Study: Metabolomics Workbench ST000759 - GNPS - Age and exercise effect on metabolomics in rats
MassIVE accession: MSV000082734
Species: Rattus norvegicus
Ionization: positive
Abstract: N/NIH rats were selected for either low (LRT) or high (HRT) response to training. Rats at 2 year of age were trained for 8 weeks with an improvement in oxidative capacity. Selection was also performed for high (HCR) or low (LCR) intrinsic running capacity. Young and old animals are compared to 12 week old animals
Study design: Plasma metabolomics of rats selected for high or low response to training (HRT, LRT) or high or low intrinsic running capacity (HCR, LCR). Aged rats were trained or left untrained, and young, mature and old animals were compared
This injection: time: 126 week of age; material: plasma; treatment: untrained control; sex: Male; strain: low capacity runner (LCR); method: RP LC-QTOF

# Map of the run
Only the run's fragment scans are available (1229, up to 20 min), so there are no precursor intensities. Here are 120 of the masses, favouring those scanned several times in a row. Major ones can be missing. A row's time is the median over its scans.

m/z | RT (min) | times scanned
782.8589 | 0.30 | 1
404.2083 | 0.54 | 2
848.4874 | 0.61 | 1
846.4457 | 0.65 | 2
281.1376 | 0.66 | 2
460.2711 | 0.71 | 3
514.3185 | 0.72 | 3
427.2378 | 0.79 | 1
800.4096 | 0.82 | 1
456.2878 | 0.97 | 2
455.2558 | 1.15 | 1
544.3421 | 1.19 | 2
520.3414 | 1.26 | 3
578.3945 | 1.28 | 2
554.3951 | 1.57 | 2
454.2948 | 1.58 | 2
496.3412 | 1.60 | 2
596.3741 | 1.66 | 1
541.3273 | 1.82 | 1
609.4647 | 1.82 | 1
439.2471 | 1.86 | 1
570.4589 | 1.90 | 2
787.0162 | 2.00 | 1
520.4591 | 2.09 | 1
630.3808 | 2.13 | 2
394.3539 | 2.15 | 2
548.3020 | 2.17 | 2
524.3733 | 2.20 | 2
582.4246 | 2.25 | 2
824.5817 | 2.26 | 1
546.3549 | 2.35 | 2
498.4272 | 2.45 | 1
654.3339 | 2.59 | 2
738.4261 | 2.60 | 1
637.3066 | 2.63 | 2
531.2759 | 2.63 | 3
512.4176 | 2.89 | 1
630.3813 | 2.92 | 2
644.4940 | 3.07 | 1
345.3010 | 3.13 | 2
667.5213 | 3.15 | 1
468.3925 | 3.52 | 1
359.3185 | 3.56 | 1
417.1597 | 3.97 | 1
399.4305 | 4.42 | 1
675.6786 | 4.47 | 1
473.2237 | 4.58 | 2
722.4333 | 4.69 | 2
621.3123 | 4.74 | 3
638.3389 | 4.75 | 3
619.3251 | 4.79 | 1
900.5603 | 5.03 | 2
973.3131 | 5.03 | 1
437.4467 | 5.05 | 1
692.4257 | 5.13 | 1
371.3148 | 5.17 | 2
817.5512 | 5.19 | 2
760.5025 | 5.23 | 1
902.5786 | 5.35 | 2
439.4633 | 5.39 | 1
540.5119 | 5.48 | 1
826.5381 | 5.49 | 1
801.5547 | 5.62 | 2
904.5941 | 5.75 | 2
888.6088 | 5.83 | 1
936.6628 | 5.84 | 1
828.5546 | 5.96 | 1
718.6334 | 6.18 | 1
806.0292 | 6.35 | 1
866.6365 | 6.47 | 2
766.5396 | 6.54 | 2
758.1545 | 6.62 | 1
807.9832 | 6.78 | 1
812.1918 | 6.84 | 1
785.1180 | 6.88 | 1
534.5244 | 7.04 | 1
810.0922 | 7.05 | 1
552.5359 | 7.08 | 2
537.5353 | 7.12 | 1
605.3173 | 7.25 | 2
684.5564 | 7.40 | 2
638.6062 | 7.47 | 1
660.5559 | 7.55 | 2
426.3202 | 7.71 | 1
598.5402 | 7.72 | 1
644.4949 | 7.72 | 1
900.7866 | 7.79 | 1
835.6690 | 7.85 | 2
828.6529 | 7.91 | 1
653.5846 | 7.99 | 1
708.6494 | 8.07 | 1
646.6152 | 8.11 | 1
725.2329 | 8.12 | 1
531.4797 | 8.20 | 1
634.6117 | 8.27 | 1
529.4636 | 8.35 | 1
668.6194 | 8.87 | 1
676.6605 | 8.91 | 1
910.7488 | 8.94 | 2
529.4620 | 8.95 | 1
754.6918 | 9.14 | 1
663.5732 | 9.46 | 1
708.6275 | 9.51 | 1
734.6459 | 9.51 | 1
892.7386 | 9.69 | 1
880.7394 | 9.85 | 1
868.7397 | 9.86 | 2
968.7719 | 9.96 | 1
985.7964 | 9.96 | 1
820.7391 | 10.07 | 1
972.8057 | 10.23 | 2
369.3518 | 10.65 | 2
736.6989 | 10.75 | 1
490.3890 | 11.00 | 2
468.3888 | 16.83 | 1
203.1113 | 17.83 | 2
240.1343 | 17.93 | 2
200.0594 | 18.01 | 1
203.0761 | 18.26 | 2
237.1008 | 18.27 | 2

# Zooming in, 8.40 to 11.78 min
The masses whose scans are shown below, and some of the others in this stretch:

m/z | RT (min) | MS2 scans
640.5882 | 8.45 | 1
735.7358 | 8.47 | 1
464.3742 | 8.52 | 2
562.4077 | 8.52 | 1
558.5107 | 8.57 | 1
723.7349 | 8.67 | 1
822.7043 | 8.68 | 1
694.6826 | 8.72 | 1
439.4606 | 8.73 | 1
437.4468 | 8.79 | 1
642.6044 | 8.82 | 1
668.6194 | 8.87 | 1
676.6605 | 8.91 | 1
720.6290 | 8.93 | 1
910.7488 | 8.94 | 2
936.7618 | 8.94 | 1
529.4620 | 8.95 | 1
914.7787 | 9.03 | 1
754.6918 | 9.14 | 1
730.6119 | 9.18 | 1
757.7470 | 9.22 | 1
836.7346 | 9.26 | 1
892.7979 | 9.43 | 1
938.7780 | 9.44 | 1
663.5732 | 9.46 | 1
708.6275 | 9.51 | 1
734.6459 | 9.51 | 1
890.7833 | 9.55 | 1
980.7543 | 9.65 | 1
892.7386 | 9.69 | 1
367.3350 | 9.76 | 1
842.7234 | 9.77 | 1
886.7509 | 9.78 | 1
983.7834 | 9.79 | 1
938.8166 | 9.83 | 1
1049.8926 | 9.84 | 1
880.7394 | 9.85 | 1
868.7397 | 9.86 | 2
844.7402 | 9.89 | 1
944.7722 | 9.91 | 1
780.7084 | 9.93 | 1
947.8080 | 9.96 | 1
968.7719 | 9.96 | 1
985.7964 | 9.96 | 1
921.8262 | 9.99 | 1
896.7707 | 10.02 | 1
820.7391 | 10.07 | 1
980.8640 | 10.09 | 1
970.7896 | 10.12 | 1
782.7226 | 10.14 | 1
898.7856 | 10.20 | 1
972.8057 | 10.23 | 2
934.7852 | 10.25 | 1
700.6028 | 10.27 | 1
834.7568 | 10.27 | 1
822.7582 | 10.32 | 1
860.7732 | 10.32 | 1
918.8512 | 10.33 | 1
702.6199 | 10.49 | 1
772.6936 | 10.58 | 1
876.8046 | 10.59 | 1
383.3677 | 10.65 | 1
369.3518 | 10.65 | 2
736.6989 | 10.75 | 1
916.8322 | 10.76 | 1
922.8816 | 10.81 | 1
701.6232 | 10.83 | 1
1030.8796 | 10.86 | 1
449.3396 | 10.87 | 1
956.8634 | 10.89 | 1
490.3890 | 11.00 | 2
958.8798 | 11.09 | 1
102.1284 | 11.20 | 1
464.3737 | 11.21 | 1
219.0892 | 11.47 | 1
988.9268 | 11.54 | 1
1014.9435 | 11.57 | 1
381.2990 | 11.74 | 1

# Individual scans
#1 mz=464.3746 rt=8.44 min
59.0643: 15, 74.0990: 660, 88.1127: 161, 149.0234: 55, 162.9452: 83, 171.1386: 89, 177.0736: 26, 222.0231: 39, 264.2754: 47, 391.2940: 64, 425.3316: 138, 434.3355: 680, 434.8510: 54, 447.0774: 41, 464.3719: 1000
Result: Best ion formula, uncertain: C28H50NO4+. This scan alone may not settle the call.

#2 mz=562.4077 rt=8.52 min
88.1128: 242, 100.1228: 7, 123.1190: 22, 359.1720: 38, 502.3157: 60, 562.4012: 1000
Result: Small ions: 88.1128 C5H14N+. Formula candidates: C40H52NO+, score 0.10. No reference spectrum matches.

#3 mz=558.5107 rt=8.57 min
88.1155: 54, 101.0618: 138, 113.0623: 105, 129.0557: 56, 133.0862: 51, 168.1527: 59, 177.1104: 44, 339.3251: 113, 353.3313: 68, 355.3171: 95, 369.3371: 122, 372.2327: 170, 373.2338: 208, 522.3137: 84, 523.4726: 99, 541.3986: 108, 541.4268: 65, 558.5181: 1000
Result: Mass differences fit H2O + NH3 to 523.4726. Small ions: 129.0557 C6H9O3+. No formula scored well. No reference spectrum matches.

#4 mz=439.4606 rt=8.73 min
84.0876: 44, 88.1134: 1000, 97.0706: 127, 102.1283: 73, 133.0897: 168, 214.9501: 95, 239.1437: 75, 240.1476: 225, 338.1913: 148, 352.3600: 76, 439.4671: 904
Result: Small ions: 102.1283 C6H16N+, 88.1134 C5H14N+. Formula candidates: C28H59N2O+, score 0.09. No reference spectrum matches.

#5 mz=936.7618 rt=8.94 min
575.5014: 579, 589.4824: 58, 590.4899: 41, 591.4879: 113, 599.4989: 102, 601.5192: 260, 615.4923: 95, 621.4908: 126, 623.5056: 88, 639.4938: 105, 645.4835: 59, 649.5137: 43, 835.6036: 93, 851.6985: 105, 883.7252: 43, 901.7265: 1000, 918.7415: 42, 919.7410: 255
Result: Best ion formula, uncertain: C59H102NO7+.
Annotated peaks: m/z 919.7410 C59H99O7+ loss of NH3 | m/z 901.7265 C59H97O6+ loss of H2O + NH3 | m/z 883.7252 C59H95O5+ loss of 2 H2O + NH3 | m/z 851.6985 C58H91O4+ | m/z 623.5056 C41H67O4+ | m/z 621.4908 C41H65O4+ | m/z 601.5192 C39H69O4+ | m/z 591.4879 C36H65NO5+• | m/z 589.4824 C37H65O5+ | m/z 575.5014 C37H67O4+

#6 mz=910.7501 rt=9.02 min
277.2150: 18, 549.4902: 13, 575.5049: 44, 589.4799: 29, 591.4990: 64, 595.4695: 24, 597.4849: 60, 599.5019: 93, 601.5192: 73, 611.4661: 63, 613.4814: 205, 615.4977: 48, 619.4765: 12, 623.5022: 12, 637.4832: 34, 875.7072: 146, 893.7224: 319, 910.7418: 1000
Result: Mass differences fit NH3 to 893.7224. No formula scored well. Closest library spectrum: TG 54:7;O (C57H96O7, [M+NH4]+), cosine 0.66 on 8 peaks; too weak to name it. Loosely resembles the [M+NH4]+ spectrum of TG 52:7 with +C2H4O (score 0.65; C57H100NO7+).

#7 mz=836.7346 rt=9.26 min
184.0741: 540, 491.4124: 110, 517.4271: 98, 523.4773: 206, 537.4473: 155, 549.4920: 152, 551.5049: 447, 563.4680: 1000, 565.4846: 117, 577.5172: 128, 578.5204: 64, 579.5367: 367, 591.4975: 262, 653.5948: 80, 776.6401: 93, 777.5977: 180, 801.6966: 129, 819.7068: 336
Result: Mass differences fit NH3 to 819.7068, H2O + NH3 to 801.6966. No formula scored well. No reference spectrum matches.

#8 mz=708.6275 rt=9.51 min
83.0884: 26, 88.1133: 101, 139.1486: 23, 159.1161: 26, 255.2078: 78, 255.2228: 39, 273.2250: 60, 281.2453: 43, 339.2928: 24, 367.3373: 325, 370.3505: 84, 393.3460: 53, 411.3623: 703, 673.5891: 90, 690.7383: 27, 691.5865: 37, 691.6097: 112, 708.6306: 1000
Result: Mass differences fit H2O + NH3 to 673.5891. Small ions: 88.1133 C5H14N+. No formula scored well. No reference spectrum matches.

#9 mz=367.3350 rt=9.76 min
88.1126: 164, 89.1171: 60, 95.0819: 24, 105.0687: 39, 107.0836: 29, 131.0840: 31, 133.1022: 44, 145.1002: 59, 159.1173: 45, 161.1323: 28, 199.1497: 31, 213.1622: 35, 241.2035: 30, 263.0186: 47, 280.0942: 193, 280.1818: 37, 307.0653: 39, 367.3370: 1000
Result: Small ions: 161.1323 C12H17+, 159.1173 C12H15+, 133.1022 C10H13+, 88.1126 C5H14N+. No formula scored well. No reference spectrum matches.

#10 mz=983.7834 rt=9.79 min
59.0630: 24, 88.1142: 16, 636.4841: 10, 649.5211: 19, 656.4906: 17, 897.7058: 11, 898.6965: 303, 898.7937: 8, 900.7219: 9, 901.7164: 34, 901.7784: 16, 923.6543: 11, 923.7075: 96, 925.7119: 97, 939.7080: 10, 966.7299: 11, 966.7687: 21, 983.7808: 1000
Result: Best ion formula, uncertain: C63H103N2O6+. Another ion of the same compound would help confirm this. Confidence 0.76.
Annotated peaks: m/z 983.7808 C63H103N2O6+ precursor | m/z 925.7119 C60H95NO6+• | m/z 923.7075 C60H93NO6+• | m/z 901.7784 C59H101N2O4+ loss of C4H2O2 | m/z 901.7164 C61H93N2O3+ | m/z 898.6965 C58H92NO6+ loss of C5H11N | m/z 656.4906 C40H66NO6+

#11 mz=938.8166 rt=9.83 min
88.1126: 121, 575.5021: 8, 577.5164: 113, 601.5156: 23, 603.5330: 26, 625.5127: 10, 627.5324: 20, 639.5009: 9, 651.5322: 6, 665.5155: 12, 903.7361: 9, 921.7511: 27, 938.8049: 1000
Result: Ion formula C60H108NO6+; adduct and structure open. This scan alone may not settle the call.

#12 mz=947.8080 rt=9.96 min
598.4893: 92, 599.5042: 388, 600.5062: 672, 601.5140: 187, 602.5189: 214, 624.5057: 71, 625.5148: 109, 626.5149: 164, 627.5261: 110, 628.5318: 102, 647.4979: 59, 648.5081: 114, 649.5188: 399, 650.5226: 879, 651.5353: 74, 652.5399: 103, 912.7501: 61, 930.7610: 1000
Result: Best ion formula, uncertain: C62H107O6+. Another ion of the same compound would help confirm this.

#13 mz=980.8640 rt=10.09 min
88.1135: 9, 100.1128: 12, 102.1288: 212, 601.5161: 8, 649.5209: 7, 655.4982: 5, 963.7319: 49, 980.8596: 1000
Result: Small ions: 102.1288 C6H16N+, 100.1128 C6H14N+. No formula scored well. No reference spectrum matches.

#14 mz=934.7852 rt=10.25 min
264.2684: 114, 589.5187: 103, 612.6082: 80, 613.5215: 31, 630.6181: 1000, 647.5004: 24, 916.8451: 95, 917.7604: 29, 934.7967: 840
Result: Best ion formula, uncertain: C60H104NO6+. Confidence 0.89.
Annotated peaks: m/z 934.7967 C60H104NO6+ precursor | m/z 630.6181 C42H80NO2+ | m/z 612.6082 C42H78NO+ | m/z 589.5187 C38H69O4+ | m/z 264.2684 C18H34N+

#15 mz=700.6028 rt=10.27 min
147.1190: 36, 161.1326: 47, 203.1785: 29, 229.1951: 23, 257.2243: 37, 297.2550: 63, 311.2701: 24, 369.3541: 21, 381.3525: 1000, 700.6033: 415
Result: Ion formula C48H78NO2+; adduct and structure open. Confidence 0.97. Class: Steroids and steroid derivatives.
Annotated peaks: m/z 700.6033 C48H78NO2+ precursor | m/z 381.3525 C28H45+ | m/z 161.1326 C12H17+

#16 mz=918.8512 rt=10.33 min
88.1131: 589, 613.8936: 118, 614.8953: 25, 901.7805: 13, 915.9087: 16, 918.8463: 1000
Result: Best ion formula, uncertain: C58H112NO6+. Confidence 0.64.

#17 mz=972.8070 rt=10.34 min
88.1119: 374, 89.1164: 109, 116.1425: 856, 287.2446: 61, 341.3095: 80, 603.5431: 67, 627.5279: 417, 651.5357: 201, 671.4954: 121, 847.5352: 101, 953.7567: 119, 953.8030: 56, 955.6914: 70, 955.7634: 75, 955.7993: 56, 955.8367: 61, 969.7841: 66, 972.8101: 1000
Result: Ion formula C63H106NO6+; adduct and structure open.

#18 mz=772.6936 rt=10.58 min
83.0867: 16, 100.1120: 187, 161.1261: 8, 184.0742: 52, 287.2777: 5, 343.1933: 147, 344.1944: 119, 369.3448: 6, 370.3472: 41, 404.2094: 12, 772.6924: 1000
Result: Small ions: 100.1120 C6H14N+, 83.0867 C6H11+. No formula scored well. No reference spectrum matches.

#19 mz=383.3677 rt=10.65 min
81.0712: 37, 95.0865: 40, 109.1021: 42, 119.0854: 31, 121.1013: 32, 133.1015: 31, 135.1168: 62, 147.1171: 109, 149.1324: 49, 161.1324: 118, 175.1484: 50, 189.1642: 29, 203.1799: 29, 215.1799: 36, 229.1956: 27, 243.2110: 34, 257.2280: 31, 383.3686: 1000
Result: Ion formula C28H47+; adduct and structure open. Confidence 1.00. Class: Steroids and steroid derivatives.
Annotated peaks: m/z 383.3686 C28H47+ precursor | m/z 257.2280 C19H29+ loss of C9H18 | m/z 243.2110 C18H27+ loss of C10H20 | m/z 229.1956 C17H25+ loss of C11H22 | m/z 215.1799 C16H23+ loss of C12H24 | m/z 203.1799 C15H23+ loss of C13H24 | m/z 189.1642 C14H21+ loss of C14H26 | m/z 175.1484 C13H19+ | m/z 161.1324 C12H17+ | m/z 149.1324 C11H17+ | m/z 147.1171 C11H15+ | m/z 135.1168 C10H15+ | m/z 133.1015 C10H13+ | m/z 121.1013 C9H13+ | m/z 119.0854 C9H11+ | m/z 109.1021 C8H13+ | m/z 95.0865 C7H11+ | m/z 81.0712 C6H9+

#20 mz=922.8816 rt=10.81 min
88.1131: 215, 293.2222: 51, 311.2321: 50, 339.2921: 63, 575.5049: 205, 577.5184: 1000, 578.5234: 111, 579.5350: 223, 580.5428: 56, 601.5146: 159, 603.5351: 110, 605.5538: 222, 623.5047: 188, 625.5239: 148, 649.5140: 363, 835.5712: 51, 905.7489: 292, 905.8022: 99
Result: Ion formula C58H116NO6+; adduct and structure open. This scan alone may not settle the call.

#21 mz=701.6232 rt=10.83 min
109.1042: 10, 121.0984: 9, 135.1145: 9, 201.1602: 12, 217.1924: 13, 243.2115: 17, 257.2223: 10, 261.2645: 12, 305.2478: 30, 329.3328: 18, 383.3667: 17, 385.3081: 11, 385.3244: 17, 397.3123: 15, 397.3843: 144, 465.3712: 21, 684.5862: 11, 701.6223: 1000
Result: Likely SE 29:1/18:1, CCCCCCCCC=CCCCCCCCC(=O)OC1CCC2(C)C(=CCC3C2CCC2(C)C(C(C)CCC(CC)C(C)C)CCC32)C1 or a close isomer (C47H82O2, [M+Na]+). Confidence 0.76. Class: Steroids and steroid derivatives.
Annotated peaks: m/z 701.6223 C47H82NaO2+ precursor | m/z 397.3123 C27H41O2+ | m/z 385.3081 C24H42NaO2+ | m/z 243.2115 C18H27+
Candidates for C47H82O2 [M+Na]+, with the chance of each: SE 29:1/18:1, CCCCCCCCC=CCCCCCCCC(=O)OC1CCC2(C)C(=CCC3C2CCC2(C)C(C(C)CCC(CC)C(C)C)CCC32)C1 (47%) | CCCCCCCCC=CCCCCCCCC(=O)OC1CCC2(C)C(=CCC3C2CCC2(C)C(C(C)CC(C)CCC(C)C)CCC32)C1 (in silico) (4%) | not listed (49%)

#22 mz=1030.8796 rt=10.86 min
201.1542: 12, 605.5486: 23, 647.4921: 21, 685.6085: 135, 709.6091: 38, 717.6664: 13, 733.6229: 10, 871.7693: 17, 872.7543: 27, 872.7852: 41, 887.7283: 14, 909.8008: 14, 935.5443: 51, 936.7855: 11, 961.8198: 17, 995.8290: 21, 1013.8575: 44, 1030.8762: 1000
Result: Best ion formula, uncertain: C67H116NO6+.

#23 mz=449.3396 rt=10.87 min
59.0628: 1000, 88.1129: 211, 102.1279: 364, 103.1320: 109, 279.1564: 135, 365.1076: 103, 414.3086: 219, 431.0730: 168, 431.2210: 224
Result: Small ions: 102.1279 C6H16N+, 88.1129 C5H14N+. No formula scored well. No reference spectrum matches.

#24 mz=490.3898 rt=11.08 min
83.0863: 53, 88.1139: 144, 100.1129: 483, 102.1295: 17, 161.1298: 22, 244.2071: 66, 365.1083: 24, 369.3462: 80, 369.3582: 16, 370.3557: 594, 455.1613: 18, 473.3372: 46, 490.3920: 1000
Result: Best ion formula, uncertain: C30H52NO4+. This scan alone may not settle the call.

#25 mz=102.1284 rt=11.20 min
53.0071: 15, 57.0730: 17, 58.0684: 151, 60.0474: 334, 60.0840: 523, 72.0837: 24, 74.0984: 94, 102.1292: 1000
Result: Best ion formula, uncertain: C6H16N+. Much of the strong signal is not assigned to this ion.

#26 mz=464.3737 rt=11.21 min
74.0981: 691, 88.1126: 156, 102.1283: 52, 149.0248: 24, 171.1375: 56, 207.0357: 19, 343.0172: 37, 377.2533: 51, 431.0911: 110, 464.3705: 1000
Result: Small ions: 102.1283 C6H16N+, 88.1126 C5H14N+. No formula scored well. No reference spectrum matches.

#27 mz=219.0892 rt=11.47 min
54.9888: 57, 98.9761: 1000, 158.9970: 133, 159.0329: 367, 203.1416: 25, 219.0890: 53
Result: Likely metal adduct ion. Confidence 0.71.

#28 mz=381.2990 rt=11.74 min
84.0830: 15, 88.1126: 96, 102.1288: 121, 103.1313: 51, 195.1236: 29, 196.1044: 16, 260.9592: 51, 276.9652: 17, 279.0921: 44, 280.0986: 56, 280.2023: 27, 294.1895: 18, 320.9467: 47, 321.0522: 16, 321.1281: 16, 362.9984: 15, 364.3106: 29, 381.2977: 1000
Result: Small ions: 102.1288 C6H16N+, 88.1126 C5H14N+. No formula scored well. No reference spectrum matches.

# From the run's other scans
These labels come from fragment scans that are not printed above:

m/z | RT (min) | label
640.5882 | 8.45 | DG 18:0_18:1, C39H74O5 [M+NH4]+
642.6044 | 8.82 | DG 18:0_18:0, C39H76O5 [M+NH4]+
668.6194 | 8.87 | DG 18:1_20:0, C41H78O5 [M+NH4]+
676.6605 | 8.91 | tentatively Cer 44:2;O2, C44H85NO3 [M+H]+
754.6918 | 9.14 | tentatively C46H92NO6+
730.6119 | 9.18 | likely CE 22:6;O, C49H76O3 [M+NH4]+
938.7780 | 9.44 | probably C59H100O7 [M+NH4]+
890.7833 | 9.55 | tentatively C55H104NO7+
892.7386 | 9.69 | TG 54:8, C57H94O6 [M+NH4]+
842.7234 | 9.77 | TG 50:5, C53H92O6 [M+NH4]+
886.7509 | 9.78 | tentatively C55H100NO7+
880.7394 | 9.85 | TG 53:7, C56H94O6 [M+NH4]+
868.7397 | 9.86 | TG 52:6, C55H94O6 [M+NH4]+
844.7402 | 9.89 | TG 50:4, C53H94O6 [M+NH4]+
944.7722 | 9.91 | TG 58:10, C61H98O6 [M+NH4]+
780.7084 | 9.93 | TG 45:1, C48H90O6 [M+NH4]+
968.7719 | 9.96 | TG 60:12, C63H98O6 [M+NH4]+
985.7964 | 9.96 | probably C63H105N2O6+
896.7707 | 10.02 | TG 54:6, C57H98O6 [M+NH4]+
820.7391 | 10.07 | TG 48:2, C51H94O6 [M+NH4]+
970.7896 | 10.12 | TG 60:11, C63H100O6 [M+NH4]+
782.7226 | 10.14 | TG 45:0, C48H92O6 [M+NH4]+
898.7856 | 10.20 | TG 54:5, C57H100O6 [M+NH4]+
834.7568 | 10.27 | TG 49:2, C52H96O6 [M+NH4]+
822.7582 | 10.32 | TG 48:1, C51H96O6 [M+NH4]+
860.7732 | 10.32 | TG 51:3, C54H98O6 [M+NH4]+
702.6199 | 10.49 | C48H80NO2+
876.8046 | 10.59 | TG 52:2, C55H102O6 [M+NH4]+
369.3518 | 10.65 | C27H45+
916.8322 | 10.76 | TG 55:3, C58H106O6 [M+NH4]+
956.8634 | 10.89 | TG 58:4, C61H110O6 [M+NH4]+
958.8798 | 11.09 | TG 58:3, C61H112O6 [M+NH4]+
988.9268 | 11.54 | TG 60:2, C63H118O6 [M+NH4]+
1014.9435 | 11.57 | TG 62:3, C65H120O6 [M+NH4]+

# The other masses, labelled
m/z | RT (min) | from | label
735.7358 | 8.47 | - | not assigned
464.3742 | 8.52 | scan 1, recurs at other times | tentatively C28H50NO4+ (perhaps background, or a peak's tail)
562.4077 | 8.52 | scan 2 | not assigned
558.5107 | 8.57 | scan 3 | not assigned
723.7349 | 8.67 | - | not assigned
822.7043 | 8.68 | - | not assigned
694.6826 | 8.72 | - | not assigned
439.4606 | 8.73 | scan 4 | not assigned
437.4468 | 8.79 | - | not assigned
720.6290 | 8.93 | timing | probably [M+2Na-H]+ of the molecule that gives 676.6605 (tentatively Cer 44:2;O2)
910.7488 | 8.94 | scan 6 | not assigned
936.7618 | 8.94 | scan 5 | tentatively C59H102NO7+
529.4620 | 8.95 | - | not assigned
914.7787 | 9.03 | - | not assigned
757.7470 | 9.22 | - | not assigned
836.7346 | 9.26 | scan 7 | not assigned
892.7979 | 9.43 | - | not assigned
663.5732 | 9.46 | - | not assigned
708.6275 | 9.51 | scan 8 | not assigned
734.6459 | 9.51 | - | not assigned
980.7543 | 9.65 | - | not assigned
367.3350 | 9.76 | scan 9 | not assigned
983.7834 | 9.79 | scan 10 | tentatively C63H103N2O6+
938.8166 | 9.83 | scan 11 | probably C60H108NO6+
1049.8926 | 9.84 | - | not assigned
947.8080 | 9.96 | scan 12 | tentatively C62H107O6+
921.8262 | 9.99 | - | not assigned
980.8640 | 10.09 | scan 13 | not assigned
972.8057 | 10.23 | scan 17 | probably C63H106NO6+
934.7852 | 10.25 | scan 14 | tentatively C60H104NO6+
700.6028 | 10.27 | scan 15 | C48H78NO2+
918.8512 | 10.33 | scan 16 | tentatively C58H112NO6+
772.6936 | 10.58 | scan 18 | not assigned
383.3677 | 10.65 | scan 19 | C28H47+
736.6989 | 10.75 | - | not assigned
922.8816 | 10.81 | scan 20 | probably C58H116NO6+
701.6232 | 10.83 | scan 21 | likely SE 29:1/18:1 or an isomer, C47H82O2 [M+Na]+
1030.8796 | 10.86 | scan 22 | tentatively C67H116NO6+
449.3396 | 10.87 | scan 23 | not assigned
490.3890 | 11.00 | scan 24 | tentatively C30H52NO4+
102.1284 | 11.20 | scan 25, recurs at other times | tentatively C6H16N+ (the spectrum may be mixed) (perhaps background, or a peak's tail)
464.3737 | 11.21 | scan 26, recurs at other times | not assigned (perhaps background, or a peak's tail)
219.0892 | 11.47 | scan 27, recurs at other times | probably a metal adduct ion (perhaps background, or a peak's tail)
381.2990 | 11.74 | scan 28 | not assigned

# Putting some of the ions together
- At 8.91 min, 2 masses probably come from one molecule, tentatively Cer 44:2;O2 (C44H85NO3): 676.6605 [M+H]+ and 720.6290 [M+2Na-H]+.